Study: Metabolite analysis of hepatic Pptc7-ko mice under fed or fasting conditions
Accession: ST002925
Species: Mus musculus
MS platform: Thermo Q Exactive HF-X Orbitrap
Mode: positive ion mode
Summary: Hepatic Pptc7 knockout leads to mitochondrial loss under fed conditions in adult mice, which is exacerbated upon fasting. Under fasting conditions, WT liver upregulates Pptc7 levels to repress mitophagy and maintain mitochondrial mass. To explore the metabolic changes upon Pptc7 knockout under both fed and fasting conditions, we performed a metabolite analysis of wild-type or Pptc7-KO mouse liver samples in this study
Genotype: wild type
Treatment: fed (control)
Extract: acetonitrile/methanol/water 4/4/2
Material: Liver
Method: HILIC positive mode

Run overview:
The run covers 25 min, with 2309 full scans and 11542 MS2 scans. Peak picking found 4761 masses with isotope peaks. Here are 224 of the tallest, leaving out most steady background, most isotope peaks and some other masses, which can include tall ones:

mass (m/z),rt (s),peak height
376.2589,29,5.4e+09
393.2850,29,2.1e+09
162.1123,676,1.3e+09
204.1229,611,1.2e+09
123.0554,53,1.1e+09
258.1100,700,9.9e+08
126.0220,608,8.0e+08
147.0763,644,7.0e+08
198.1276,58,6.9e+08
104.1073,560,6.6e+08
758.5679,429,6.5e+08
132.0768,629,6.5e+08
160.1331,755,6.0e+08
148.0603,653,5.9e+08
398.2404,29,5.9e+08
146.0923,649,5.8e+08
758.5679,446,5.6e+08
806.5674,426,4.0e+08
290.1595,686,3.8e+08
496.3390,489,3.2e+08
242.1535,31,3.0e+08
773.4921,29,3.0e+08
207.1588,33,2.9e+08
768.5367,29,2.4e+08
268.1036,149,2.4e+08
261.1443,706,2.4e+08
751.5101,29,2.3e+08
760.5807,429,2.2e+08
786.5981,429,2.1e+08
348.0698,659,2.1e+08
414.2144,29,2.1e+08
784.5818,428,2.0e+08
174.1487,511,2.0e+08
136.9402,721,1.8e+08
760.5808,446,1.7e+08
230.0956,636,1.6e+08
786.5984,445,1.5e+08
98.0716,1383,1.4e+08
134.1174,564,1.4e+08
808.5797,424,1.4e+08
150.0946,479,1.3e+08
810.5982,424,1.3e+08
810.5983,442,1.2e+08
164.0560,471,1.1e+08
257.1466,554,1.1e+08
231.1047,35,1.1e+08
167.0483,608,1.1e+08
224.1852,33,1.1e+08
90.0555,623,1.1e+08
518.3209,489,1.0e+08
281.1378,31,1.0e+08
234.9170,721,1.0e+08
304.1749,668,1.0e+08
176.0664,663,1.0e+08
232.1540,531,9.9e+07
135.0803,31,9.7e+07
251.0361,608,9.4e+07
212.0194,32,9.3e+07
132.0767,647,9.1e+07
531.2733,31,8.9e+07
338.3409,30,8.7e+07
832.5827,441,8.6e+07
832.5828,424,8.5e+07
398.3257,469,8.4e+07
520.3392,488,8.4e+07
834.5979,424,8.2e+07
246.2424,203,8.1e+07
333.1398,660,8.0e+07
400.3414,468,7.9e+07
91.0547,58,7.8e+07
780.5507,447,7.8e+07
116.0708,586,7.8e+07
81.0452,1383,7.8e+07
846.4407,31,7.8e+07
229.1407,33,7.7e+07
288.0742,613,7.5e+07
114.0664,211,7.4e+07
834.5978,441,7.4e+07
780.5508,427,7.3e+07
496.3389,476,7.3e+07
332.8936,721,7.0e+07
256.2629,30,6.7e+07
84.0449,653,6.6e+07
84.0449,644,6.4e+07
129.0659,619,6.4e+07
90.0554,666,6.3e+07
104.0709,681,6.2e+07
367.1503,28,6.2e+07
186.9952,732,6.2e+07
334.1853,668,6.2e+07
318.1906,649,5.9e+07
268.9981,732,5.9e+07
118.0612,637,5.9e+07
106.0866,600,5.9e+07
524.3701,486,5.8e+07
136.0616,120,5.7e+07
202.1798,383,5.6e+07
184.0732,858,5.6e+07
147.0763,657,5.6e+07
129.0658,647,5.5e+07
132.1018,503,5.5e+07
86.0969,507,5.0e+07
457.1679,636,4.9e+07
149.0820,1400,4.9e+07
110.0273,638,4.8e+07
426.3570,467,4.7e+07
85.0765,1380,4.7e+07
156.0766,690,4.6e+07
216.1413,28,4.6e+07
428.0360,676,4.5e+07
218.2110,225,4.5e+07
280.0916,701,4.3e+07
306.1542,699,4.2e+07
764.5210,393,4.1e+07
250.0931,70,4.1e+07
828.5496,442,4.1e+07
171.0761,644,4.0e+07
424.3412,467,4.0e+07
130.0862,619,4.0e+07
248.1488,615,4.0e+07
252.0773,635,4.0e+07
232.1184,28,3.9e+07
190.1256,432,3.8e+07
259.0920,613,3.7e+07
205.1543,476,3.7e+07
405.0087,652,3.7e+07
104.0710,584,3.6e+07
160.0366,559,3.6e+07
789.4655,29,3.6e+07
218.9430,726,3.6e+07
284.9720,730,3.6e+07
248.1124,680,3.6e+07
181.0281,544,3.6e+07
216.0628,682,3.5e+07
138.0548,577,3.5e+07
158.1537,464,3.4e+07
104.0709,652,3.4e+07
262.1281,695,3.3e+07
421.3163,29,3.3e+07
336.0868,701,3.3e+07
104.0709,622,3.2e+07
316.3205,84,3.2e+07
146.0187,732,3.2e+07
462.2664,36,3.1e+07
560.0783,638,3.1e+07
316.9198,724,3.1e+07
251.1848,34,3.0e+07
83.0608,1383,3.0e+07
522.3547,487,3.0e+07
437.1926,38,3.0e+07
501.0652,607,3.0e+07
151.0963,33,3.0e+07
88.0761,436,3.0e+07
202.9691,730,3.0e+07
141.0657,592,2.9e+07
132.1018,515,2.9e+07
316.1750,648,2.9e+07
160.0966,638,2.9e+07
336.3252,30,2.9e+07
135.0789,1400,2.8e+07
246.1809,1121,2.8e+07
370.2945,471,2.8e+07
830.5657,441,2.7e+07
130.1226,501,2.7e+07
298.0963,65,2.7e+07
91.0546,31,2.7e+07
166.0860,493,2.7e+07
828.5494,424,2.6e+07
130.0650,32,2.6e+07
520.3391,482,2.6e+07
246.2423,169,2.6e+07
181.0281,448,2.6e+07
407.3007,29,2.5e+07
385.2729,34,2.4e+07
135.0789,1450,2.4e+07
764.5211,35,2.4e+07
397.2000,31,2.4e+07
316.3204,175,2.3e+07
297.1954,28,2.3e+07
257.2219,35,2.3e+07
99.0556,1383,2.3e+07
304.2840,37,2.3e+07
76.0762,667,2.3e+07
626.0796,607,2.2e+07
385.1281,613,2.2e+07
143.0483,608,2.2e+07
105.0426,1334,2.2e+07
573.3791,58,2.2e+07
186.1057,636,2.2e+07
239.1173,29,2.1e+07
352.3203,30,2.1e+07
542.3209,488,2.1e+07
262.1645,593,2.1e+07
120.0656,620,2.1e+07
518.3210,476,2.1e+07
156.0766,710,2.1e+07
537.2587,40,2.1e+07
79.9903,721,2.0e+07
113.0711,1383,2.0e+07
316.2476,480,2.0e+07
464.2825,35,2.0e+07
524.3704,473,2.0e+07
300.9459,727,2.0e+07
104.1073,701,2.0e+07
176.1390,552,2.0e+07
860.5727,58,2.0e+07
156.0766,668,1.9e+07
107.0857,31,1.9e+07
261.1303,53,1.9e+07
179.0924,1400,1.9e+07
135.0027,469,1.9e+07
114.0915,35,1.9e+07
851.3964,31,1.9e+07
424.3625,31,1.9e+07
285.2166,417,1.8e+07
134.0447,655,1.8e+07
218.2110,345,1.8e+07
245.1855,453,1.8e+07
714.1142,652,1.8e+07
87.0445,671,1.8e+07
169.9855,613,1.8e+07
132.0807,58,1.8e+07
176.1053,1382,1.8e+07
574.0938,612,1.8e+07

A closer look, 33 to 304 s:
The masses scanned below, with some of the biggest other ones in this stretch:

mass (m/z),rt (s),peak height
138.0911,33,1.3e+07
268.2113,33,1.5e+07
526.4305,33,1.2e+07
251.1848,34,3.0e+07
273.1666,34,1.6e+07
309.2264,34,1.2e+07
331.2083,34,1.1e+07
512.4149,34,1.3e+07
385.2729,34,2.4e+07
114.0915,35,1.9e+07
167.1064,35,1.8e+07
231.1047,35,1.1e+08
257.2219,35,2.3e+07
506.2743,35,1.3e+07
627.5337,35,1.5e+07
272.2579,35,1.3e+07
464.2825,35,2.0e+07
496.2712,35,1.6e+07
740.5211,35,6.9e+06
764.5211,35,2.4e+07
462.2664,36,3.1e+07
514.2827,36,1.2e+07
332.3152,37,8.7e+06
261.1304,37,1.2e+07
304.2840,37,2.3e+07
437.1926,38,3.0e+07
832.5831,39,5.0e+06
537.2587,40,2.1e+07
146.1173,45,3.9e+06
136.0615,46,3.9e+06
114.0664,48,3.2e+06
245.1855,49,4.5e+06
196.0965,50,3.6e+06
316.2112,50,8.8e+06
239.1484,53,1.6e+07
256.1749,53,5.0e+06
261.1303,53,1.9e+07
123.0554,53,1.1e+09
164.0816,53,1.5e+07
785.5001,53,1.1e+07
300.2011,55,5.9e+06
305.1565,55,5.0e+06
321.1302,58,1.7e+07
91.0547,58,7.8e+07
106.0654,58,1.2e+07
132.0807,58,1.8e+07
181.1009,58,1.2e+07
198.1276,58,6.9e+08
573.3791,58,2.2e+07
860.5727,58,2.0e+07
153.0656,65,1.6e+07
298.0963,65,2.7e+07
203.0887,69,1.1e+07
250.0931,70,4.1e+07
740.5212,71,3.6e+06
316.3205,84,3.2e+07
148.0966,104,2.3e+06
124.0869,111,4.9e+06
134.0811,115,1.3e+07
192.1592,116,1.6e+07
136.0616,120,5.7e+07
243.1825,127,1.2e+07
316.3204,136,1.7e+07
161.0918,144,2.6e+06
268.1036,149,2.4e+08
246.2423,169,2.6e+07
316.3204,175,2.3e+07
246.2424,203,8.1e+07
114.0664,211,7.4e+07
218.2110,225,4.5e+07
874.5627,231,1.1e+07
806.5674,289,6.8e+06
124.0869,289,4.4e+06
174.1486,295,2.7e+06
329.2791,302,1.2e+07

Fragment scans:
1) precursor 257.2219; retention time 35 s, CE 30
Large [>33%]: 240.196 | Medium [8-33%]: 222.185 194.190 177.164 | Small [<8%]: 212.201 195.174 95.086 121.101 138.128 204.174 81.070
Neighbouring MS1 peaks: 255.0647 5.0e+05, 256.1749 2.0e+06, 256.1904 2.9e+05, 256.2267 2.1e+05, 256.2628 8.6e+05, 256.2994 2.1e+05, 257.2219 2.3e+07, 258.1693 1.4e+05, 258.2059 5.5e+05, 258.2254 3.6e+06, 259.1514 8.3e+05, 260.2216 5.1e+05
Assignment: Likely formula C14H28N2O2 ([M+H]+, ion C14H29N2O2+). (p = 0.80).
Peak formulas, by exact mass: 240.196 C14H26NO2+ (loss of NH3); 222.185 C14H24NO+ (loss of H2O + NH3); 212.201 C13H26NO+ (loss of CH3NO); 195.174 C13H23O+ (loss of CH6N2O); 194.190 C13H24N+ (loss of CH5NO2); 177.164 C13H21+; 121.101 C9H13+; 95.086 C7H11+ (loss of C7H18N2O2)
Candidates, with the chance of each: tetradecanediamide, NC(=O)CCCCCCCCCCCCC(N)=O as [M+H]+ (44%); 13-cyanotridecanoic acid, N#CCCCCCCCCCCCCC(=O)O as [M+NH4]+ (7%); other (49%)

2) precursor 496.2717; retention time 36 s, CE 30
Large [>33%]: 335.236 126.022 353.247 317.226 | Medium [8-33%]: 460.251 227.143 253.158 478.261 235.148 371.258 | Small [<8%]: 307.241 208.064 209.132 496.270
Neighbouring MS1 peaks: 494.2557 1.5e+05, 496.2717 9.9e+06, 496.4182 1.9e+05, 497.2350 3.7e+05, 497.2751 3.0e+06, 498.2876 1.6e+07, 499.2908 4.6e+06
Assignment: Ion formula C26H42NO6S+; adduct and structure open. (p = 1.00). Likely class: Steroids and steroid derivatives.
Peak formulas, by exact mass: 496.270 C26H42NO6S+ (precursor); 478.261 C26H40NO5S+ (loss of H2O); 460.251 C26H38NO4S+ (loss of 2 H2O); 371.258 C24H35O3+ (loss of C2H7NO3S); 353.247 C24H33O2+; 335.236 C24H31O+; 317.226 C24H29+; 307.241 C23H31+; 253.158 C18H21O+; 235.148 C18H19+; 227.143 C16H19O+; 209.132 C16H17+; 208.064 C7H14NO4S+; 126.022 C2H8NO3S+

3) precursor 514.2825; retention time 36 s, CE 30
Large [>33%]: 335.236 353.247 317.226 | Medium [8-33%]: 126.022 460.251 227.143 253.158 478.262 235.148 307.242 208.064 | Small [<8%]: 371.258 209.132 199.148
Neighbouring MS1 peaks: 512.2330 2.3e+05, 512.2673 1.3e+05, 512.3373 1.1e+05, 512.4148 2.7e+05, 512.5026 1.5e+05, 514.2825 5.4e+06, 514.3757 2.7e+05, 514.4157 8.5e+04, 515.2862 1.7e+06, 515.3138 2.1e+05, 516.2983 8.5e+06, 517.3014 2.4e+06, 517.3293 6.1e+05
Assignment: [M+H]+ of C26H43NO7S; best candidate, uncertain: 7-oxo-taurodeoxycholate, CC(CCC(=O)NCCS(=O)(=O)O)C1CCC2C3C(=O)CC4CC(O)CCC4(C)C3CC(O)C12C. (p = 0.53).
Peak formulas, by exact mass: 478.262 C26H40NO5S+ (loss of 2 H2O); 460.251 C26H38NO4S+ (loss of 3 H2O); 371.258 C24H35O3+; 353.247 C24H33O2+; 335.236 C24H31O+; 317.226 C24H29+; 307.242 C23H31+; 253.158 C18H21O+; 235.148 C18H19+; 227.143 C16H19O+; 209.132 C16H17+; 208.064 C7H14NO4S+; 199.148 C15H19+; 126.022 C2H8NO3S+
Candidates for C26H43NO7S [M+H]+, with the chance of each: 7-oxo-taurodeoxycholate, CC(CCC(=O)NCCS(=O)(=O)O)C1CCC2C3C(=O)CC4CC(O)CCC4(C)C3CC(O)C12C (53%); other (47%)

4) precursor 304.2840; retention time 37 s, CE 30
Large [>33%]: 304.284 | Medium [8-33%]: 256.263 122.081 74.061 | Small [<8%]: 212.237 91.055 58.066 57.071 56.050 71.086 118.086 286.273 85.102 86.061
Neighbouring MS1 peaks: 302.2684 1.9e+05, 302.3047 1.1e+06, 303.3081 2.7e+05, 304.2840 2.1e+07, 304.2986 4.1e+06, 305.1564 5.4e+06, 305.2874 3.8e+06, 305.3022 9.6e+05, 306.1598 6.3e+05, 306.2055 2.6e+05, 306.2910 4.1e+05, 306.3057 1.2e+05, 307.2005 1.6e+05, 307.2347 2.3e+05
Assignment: Ion formula C17H38NO3+; adduct and structure open. (p = 0.98).
Peak formulas, by exact mass: 304.284 C17H38NO3+ (precursor); 286.273 C17H36NO2+ (loss of H2O); 256.263 C16H34NO+ (loss of CH4O2); 212.237 C14H30N+ (loss of C3H8O3); 122.081 C4H12NO3+ (loss of C13H26); 118.086 C5H12NO2+ (loss of C12H26O); 91.055 C7H7+; 86.061 C4H8NO+; 85.102 C6H13+; 74.061 C3H8NO+; 71.086 C5H11+; 58.066 C3H8N+; 57.071 C4H9+; 56.050 C3H6N+

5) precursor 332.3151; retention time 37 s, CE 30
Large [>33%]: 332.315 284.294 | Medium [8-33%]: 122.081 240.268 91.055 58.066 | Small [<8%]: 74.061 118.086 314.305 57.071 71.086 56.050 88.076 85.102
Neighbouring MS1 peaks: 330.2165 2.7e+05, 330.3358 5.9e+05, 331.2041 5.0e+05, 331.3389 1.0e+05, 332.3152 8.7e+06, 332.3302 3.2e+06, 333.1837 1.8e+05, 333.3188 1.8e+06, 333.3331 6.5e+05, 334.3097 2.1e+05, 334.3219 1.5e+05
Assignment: Ion formula C19H42NO3+; adduct and structure open. (p = 0.94).
Peak formulas, by exact mass: 332.315 C19H42NO3+ (precursor); 314.305 C19H40NO2+ (loss of H2O); 284.294 C18H38NO+ (loss of CH4O2); 240.268 C16H34N+ (loss of C3H8O3); 122.081 C4H12NO3+; 118.086 C5H12NO2+; 91.055 C7H7+; 88.076 C4H10NO+; 85.102 C6H13+; 74.061 C3H8NO+; 71.086 C5H11+; 58.066 C3H8N+; 57.071 C4H9+; 56.050 C3H6N+

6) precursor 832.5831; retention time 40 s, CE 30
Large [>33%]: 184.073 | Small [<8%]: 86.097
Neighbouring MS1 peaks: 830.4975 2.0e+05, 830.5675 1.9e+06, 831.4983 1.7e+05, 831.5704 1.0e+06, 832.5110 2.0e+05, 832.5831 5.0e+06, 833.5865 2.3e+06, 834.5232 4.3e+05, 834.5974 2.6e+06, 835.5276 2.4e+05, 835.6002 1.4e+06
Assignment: PC 40:7, C48H82NO8P, [M+H]+; phosphatidylcholine by its class-specific fragments. Only the total of carbons and double bonds is known.
Peak formulas, by exact mass: 184.073 C5H15NO4P+; 86.097 C5H12N+

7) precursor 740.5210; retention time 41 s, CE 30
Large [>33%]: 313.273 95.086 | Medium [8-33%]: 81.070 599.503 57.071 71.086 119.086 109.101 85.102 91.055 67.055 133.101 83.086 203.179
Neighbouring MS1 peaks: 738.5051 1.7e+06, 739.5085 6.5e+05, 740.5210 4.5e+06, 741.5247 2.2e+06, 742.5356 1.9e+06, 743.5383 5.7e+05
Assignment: Ion formula C41H75NO8P+; adduct and structure open. (p = 1.00).
Peak formulas, by exact mass: 599.503 C39H67O4+ (loss of C2H8NO4P); 313.273 C19H37O3+; 203.179 C15H23+; 133.101 C10H13+; 119.086 C9H11+; 109.101 C8H13+; 95.086 C7H11+; 91.055 C7H7+; 85.102 C6H13+; 83.086 C6H11+; 81.070 C6H9+; 71.086 C5H11+; 67.055 C5H7+; 57.071 C4H9+

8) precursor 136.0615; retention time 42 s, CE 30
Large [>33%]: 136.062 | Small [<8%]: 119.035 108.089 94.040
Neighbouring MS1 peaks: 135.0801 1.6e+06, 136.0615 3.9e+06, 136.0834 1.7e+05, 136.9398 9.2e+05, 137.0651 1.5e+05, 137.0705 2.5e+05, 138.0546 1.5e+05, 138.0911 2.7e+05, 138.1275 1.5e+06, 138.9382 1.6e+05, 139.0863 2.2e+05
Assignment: Ion formula C5H6N5+; adduct and structure open. (p = 1.00).
Peak formulas, by exact mass: 136.062 C5H6N5+ (precursor); 119.035 C5H3N4+ (loss of NH3); 94.040 C4H4N3+ (loss of CH2N2)

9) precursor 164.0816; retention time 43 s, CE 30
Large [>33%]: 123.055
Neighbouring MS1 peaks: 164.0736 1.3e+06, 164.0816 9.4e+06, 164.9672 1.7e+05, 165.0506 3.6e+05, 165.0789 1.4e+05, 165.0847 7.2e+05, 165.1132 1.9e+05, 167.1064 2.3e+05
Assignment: Ion formula C8H10N3O+; adduct and structure open. (p = 0.98).
Peak formulas, by exact mass: 123.055 C6H7N2O+ (loss of C2H3N)

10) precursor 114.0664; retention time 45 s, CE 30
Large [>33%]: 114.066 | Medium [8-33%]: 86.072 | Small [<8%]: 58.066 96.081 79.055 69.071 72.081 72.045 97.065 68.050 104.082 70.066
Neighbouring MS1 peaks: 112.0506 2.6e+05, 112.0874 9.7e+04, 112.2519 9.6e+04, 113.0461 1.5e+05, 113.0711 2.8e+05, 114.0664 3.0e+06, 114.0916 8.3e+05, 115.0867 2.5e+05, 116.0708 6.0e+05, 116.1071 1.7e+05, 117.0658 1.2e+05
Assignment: Ion formula C4H8N3O+; adduct and structure open. (p = 0.92).
Peak formulas, by exact mass: 114.066 C4H8N3O+ (precursor); 86.072 C3H8N3+ (loss of CO); 72.045 C3H6NO+ (loss of CH2N2); 58.066 C3H8N+ (loss of CN2O)
Candidates, with the chance of each: Creatinine, CN1CC(=O)NC1=N as [M+H]+ (15%); 2-carbamimidamidopropanoic acid, CC(NC(=N)N)C(=O)O as [M+H-H2O]+ (9%); Creatine, CN(CC(=O)O)C(=N)N as [M+H-H2O]+ (7%); other (69%)

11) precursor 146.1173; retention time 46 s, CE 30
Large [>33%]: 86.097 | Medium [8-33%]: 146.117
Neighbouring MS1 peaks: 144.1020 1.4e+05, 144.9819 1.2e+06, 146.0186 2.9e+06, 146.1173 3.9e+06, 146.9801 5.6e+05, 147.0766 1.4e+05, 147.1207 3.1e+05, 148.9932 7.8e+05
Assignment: Ion formula C7H16NO2+; adduct and structure open. (p = 0.98).
Peak formulas, by exact mass: 146.117 C7H16NO2+ (precursor); 86.097 C5H12N+ (loss of C2H4O2)

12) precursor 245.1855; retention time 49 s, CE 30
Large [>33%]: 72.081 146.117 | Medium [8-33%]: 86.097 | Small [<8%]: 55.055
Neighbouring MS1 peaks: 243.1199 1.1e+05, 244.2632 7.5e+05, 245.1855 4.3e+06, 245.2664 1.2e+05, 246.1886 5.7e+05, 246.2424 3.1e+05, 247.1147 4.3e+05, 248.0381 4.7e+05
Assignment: Likely formula C12H24N2O3 ([M+H]+, ion C12H25N2O3+). (p = 1.00).
Peak formulas, by exact mass: 146.117 C7H16NO2+ (loss of C5H9NO); 86.097 C5H12N+ (loss of C7H13NO3); 72.081 C4H10N+ (loss of C8H15NO3); 55.055 C4H7+ (loss of C8H18N2O3)

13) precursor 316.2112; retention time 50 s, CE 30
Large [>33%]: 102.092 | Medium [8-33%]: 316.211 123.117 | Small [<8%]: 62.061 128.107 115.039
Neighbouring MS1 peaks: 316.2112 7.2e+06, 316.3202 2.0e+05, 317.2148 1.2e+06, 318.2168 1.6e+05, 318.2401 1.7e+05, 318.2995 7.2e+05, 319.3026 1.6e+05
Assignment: Likely formula C16H29NO5 ([M+H]+, ion C16H30NO5+). (p = 0.91).
Peak formulas, by exact mass: 316.211 C16H30NO5+ (precursor); 128.107 C7H14NO+ (loss of C9H16O4); 123.117 C9H15+ (loss of C7H15NO5); 102.092 C5H12NO+; 62.061 C2H8NO+
Candidates for C16H29NO5 [M+H]+, with the chance of each: COC(=O)CCC(=O)OCCN1C(C)(C)CC(O)CC1(C)C (11%); CC1(C)CC(OC(=O)CCCC(=O)O)CC(C)(C)N1CCO (in silico) (3%); COC(=O)CCC(=O)OC1CC(C)(C)N(CCO)C(C)(C)C1 (in silico) (3%); other (83%)

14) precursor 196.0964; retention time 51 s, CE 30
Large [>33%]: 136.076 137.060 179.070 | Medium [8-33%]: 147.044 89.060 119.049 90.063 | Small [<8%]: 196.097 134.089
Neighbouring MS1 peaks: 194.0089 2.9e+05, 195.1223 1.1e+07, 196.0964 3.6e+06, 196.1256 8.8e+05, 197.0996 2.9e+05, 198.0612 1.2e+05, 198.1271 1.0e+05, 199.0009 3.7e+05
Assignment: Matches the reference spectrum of Tyrosine methyl ester. Formula C10H13NO3, ion [M+H]+, structure COC(=O)C(N)Cc1ccc(O)cc1.
Peak formulas, by exact mass: 196.097 C10H14NO3+ (precursor); 179.070 C10H11O3+ (loss of NH3); 147.044 C9H7O2+; 137.060 C8H9O2+ (loss of C2H5NO); 136.076 C8H10NO+ tyrosine immonium; 119.049 C8H7O+ (loss of C2H7NO2)

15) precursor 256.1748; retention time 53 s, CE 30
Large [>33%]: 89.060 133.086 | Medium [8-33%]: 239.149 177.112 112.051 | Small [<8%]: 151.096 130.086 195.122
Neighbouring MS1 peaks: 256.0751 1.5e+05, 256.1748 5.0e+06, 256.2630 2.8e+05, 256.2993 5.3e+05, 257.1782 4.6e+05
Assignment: Best structure, with high confidence: pentaethylene glycol, OCCOCCOCCOCCOCCO (C10H22O6, [M+NH4]+). (p = 0.91).
Peak formulas, by exact mass: 239.149 C10H23O6+ (loss of NH3); 195.122 C8H19O5+ (loss of C2H7NO); 177.112 C8H17O4+; 151.096 C6H15O4+ (loss of C4H11NO2); 133.086 C6H13O3+; 89.060 C4H9O2+
Candidates for C10H22O6 [M+NH4]+, with the chance of each: pentaethylene glycol, OCCOCCOCCOCCOCCO (91%); other (9%)

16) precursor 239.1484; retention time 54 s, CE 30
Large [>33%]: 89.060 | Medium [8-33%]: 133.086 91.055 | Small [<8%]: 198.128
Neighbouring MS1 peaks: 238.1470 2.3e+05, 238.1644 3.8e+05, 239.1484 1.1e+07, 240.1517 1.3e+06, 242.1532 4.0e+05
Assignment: Comes out with scan 15, and the two masses fit one molecule, C10H22O6, as [M+NH4]+ there and [M+H]+ here. So this ion is probably C10H23O6+.
Peak formulas, by exact mass: 133.086 C6H13O3+ (loss of C4H10O3); 91.055 C7H7+; 89.060 C4H9O2+ (loss of C6H14O4)

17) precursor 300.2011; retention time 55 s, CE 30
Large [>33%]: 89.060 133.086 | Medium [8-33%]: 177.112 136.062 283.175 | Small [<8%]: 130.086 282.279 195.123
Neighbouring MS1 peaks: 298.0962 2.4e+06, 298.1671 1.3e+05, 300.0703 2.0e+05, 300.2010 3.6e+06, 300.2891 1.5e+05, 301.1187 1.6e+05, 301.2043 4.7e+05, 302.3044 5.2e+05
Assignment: Best structure, with high confidence: Hexaethylene glycol, OCCOCCOCCOCCOCCOCCO (C12H26O7, [M+NH4]+). (p = 0.93).
Peak formulas, by exact mass: 283.175 C12H27O7+ (loss of NH3); 133.086 C6H13O3+; 89.060 C4H9O2+
Candidates for C12H26O7 [M+NH4]+, with the chance of each: Hexaethylene glycol, OCCOCCOCCOCCOCCOCCO (93%); other (7%)

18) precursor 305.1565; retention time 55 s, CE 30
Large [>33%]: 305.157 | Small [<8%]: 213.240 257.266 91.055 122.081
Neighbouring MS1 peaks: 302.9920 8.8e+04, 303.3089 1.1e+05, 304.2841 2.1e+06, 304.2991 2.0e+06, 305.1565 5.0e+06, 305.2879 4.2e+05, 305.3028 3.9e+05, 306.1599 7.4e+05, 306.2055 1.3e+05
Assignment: Comes out with scan 17, and the two masses fit one molecule, C12H26O7, as [M+NH4]+ there and [M+Na]+ here. That would make the ion C12H26NaO7+.

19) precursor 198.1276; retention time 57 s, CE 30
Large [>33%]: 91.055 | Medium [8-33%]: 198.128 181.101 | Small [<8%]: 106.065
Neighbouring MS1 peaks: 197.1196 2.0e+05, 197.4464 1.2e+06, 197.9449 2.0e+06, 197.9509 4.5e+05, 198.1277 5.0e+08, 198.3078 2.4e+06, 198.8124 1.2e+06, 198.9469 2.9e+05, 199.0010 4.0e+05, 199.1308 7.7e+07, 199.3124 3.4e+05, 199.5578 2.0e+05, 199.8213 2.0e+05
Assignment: Ion formula C14H16N+; adduct and structure open. (p = 1.00).
Peak formulas, by exact mass: 198.128 C14H16N+ (precursor); 181.101 C14H13+ (loss of NH3); 106.065 C7H8N+ (loss of C7H8); 91.055 C7H7+ (loss of C7H9N)

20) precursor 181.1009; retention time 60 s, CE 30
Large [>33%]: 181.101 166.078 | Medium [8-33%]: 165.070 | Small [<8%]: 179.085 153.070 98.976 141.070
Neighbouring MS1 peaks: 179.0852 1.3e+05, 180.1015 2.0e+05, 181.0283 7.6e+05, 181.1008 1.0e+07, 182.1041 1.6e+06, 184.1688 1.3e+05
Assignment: Ion formula C14H13+; adduct and structure open. (p = 1.00).
Peak formulas, by exact mass: 181.101 C14H13+ (precursor); 166.078 C13H10+•; 165.070 C13H9+ (loss of CH4); 153.070 C12H9+ (loss of C2H4); 141.070 C11H9+ (loss of C3H4)

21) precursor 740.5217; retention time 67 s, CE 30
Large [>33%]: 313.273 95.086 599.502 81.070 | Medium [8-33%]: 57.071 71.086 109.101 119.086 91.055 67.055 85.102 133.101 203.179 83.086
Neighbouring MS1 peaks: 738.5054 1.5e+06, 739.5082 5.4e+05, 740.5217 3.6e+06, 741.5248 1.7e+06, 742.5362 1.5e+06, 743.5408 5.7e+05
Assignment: PE 36:4, C41H74NO8P, [M+H]+; phosphatidylethanolamine by its class-specific fragments. Only the total of carbons and double bonds is known.
Peak formulas, by exact mass: 599.502 C39H67O4+ (loss of C2H8NO4P); 313.273 C19H37O3+; 203.179 C15H23+; 133.101 C10H13+; 119.086 C9H11+; 109.101 C8H13+; 95.086 C7H11+; 91.055 C7H7+; 85.102 C6H13+; 83.086 C6H11+; 81.070 C6H9+; 71.086 C5H11+; 67.055 C5H7+; 57.071 C4H9+

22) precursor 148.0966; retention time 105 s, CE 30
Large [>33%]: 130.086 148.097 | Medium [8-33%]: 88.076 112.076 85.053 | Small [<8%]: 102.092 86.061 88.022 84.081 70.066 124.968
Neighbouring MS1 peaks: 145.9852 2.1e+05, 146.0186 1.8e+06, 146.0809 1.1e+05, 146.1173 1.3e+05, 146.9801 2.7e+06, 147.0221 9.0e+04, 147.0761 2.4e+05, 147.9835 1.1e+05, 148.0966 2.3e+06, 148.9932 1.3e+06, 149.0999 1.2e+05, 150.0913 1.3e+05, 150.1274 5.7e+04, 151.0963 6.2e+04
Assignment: Precursor loses H2O to 130.086, 2 H2O to 112.076, C2H4O2 to 88.076. Candidate ion formulas, none certain: C6H14NO3+, score 0.96. Top candidate: [M+H]+ of C6H13NO3. If C6H14NO3+: fragment formulas: 130.086 C6H12NO2+, 112.076 C6H10NO+, 102.092 C5H12NO+, 88.076 C4H10NO+, 86.061 C4H8NO+, 84.081 C5H10N+. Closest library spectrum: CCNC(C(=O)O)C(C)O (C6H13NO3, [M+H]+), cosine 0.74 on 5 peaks; too weak to name it.

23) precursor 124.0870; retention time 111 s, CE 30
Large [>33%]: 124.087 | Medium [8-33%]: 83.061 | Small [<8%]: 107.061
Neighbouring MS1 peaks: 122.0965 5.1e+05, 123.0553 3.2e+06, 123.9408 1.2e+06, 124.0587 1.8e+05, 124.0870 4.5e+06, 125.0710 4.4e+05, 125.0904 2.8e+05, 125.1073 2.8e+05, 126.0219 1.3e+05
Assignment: Ion formula C6H10N3+; adduct and structure open. This scan alone may not settle the call. (p = 0.98).
Peak formulas, by exact mass: 124.087 C6H10N3+ (precursor); 107.061 C6H7N2+ (loss of NH3); 83.061 C4H7N2+ (loss of C2H3N)

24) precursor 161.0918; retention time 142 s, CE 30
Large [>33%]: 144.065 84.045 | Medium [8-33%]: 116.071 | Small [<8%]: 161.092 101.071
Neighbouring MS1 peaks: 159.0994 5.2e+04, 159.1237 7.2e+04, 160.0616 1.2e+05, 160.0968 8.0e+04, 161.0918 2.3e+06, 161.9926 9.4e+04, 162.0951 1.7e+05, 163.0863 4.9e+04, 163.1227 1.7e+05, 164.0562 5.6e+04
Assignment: [M+H]+ of C6H12N2O3; best candidate, uncertain: Methyl 2,5-diamino-5-oxopentanoate, COC(=O)C(N)CCC(N)=O. (p = 0.64).
Peak formulas, by exact mass: 161.092 C6H13N2O3+ (precursor); 144.065 C6H10NO3+ (loss of NH3); 116.071 C5H10NO2+ (loss of CH3NO); 101.071 C4H9N2O+ (loss of C2H4O2); 84.045 C4H6NO+ (loss of C2H7NO2)
Candidates for C6H12N2O3 [M+H]+, with the chance of each: Methyl 2,5-diamino-5-oxopentanoate, COC(=O)C(N)CCC(N)=O (64%); other (36%)

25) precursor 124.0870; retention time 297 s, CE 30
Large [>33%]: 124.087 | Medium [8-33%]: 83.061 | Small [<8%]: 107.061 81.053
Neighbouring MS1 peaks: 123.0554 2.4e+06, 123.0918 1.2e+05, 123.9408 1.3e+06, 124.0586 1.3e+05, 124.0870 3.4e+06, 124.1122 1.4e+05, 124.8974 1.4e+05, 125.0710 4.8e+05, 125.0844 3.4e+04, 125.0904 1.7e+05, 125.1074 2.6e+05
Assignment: Ion formula C6H10N3+; adduct and structure open. (p = 1.00).
Peak formulas, by exact mass: 124.087 C6H10N3+ (precursor); 107.061 C6H7N2+ (loss of NH3); 83.061 C4H7N2+ (loss of C2H3N)

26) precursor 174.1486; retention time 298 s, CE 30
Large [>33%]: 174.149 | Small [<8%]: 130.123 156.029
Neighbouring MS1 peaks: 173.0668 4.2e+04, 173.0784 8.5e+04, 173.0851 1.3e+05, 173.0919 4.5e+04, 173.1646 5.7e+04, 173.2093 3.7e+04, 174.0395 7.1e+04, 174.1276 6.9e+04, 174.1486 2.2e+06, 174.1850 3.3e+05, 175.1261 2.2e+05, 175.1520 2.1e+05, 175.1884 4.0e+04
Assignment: Ion formula C9H20NO2+; adduct and structure open. (p = 0.98).
Peak formulas, by exact mass: 174.149 C9H20NO2+ (precursor); 130.123 C7H16NO+ (loss of C2H4O)

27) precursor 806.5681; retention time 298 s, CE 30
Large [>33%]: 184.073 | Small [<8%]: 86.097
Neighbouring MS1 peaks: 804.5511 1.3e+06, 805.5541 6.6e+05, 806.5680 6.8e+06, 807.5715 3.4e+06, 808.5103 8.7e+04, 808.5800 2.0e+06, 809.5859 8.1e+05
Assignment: Lipid: PC 38:6 (C46H80NO8P, [M+H]+).
Peak formulas, by exact mass: 184.073 C5H15NO4P+; 86.097 C5H12N+

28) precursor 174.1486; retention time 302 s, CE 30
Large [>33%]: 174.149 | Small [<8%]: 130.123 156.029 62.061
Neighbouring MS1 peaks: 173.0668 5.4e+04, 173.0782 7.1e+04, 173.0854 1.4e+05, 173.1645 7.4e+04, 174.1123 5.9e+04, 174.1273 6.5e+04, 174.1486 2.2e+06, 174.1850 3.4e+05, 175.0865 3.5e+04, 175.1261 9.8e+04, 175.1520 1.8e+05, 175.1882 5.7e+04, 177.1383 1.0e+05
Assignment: Ion formula C9H20NO2+; adduct and structure open. (p = 0.99).
Peak formulas, by exact mass: 174.149 C9H20NO2+ (precursor); 130.123 C7H16NO+ (loss of C2H4O); 62.061 C2H8NO+ (loss of C7H12O)

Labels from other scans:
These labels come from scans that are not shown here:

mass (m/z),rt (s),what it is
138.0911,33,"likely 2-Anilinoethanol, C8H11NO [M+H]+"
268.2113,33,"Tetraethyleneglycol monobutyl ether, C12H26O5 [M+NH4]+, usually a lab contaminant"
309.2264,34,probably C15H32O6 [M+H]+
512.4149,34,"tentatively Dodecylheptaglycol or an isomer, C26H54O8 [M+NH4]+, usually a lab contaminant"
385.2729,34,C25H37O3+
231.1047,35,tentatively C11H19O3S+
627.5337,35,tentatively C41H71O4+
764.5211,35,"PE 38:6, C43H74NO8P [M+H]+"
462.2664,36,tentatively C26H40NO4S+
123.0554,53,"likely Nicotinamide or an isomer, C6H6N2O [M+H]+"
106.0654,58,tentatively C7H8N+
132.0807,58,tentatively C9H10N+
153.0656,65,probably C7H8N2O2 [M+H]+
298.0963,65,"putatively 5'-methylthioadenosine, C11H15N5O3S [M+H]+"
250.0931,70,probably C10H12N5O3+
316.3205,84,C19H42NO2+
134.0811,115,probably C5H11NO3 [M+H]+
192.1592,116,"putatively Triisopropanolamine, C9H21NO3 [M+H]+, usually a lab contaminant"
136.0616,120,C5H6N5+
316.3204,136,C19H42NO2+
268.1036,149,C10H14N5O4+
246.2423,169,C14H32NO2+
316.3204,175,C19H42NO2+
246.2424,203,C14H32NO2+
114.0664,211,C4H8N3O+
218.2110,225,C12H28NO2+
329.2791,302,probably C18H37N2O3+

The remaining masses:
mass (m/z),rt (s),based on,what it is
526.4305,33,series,"probably a PEG-type polymer or detergent, in a series 44.026 Da apart in neutral mass"
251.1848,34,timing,"probably [M+H]+ of the molecule that gives 268.2113 (Tetraethyleneglycol monobutyl ether), usually a lab contaminant"
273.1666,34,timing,"probably [M+Na]+ of the molecule that gives 268.2113 (Tetraethyleneglycol monobutyl ether), usually a lab contaminant"
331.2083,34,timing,probably [M+Na]+ of the molecule that gives 309.2264 (C15H32O6)
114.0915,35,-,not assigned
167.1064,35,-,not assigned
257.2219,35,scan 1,probably C14H28N2O2 [M+H]+
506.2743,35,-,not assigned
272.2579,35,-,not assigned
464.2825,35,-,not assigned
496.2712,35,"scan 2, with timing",probably [M+H-H2O]+ of the molecule that gives 514.2827 (tentatively 7-oxo-taurodeoxycholate)
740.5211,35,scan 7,C41H75NO8P+
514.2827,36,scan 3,"tentatively 7-oxo-taurodeoxycholate, C26H43NO7S [M+H]+"
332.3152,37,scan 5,C19H42NO3+
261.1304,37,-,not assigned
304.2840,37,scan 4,C17H38NO3+
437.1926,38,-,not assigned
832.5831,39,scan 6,"PC 40:7, C48H82NO8P [M+H]+"
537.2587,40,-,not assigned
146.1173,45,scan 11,C7H16NO2+
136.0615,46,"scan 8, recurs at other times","C5H6N5+ (perhaps background, or a peak's tail)"
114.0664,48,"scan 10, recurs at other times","C4H8N3O+ (perhaps background, or a peak's tail)"
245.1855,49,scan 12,probably C12H24N2O3 [M+H]+
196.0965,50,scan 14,"putatively Tyrosine methyl ester, C10H13NO3 [M+H]+"
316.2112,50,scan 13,probably C16H29NO5 [M+H]+
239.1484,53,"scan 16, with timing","probably [M+H]+ of the molecule that gives 256.1749 (pentaethylene glycol), usually a lab contaminant"
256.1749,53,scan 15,"pentaethylene glycol, C10H22O6 [M+NH4]+, usually a lab contaminant"
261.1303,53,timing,"probably [M+Na]+ of the molecule that gives 256.1749 (pentaethylene glycol), usually a lab contaminant"
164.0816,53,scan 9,C8H10N3O+
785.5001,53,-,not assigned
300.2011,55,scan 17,"Hexaethylene glycol, C12H26O7 [M+NH4]+, usually a lab contaminant"
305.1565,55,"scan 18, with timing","probably [M+Na]+ of the molecule that gives 300.2011 (Hexaethylene glycol), usually a lab contaminant"
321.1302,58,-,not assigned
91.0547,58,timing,probably an in-source fragment of the molecule that gives 198.1276 (C14H16N+)
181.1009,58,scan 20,C14H13+
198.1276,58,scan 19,C14H16N+
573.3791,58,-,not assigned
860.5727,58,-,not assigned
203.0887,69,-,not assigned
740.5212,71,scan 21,"PE 36:4, C41H74NO8P [M+H]+"
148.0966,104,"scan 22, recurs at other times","not assigned (perhaps background, or a peak's tail)"
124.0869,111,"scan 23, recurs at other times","probably C6H10N3+ (perhaps background, or a peak's tail)"
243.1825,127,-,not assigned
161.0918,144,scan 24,"tentatively Methyl 2,5-diamino-5-oxopentanoate, C6H12N2O3 [M+H]+"
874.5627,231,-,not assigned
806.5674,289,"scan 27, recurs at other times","PC 38:6, C46H80NO8P [M+H]+ (perhaps background, or a peak's tail)"
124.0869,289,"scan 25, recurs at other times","C6H10N3+ (perhaps background, or a peak's tail)"
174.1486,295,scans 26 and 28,C9H20NO2+

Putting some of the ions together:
- At 33 s, 3 masses probably come from one molecule, Tetraethyleneglycol monobutyl ether (C12H26O5), usually a lab contaminant: 268.2113 [M+NH4]+, 251.1848 [M+H]+ and 273.1666 [M+Na]+.
- At 34 s, 2 masses probably come from one molecule, C15H32O6: 309.2264 [M+H]+ and 331.2083 [M+Na]+.
- At 36 s, 2 masses probably come from one molecule, tentatively 7-oxo-taurodeoxycholate (C26H43NO7S): 514.2827 [M+H]+ and 496.2712 [M+H-H2O]+.
- At 53 s, 3 masses probably come from one molecule, pentaethylene glycol (C10H22O6), usually a lab contaminant: 256.1749 [M+NH4]+, 239.1484 [M+H]+ and 261.1303 [M+Na]+.
- At 55 s, 2 masses probably come from one molecule, Hexaethylene glycol (C12H26O7), usually a lab contaminant: 300.2011 [M+NH4]+ and 305.1565 [M+Na]+.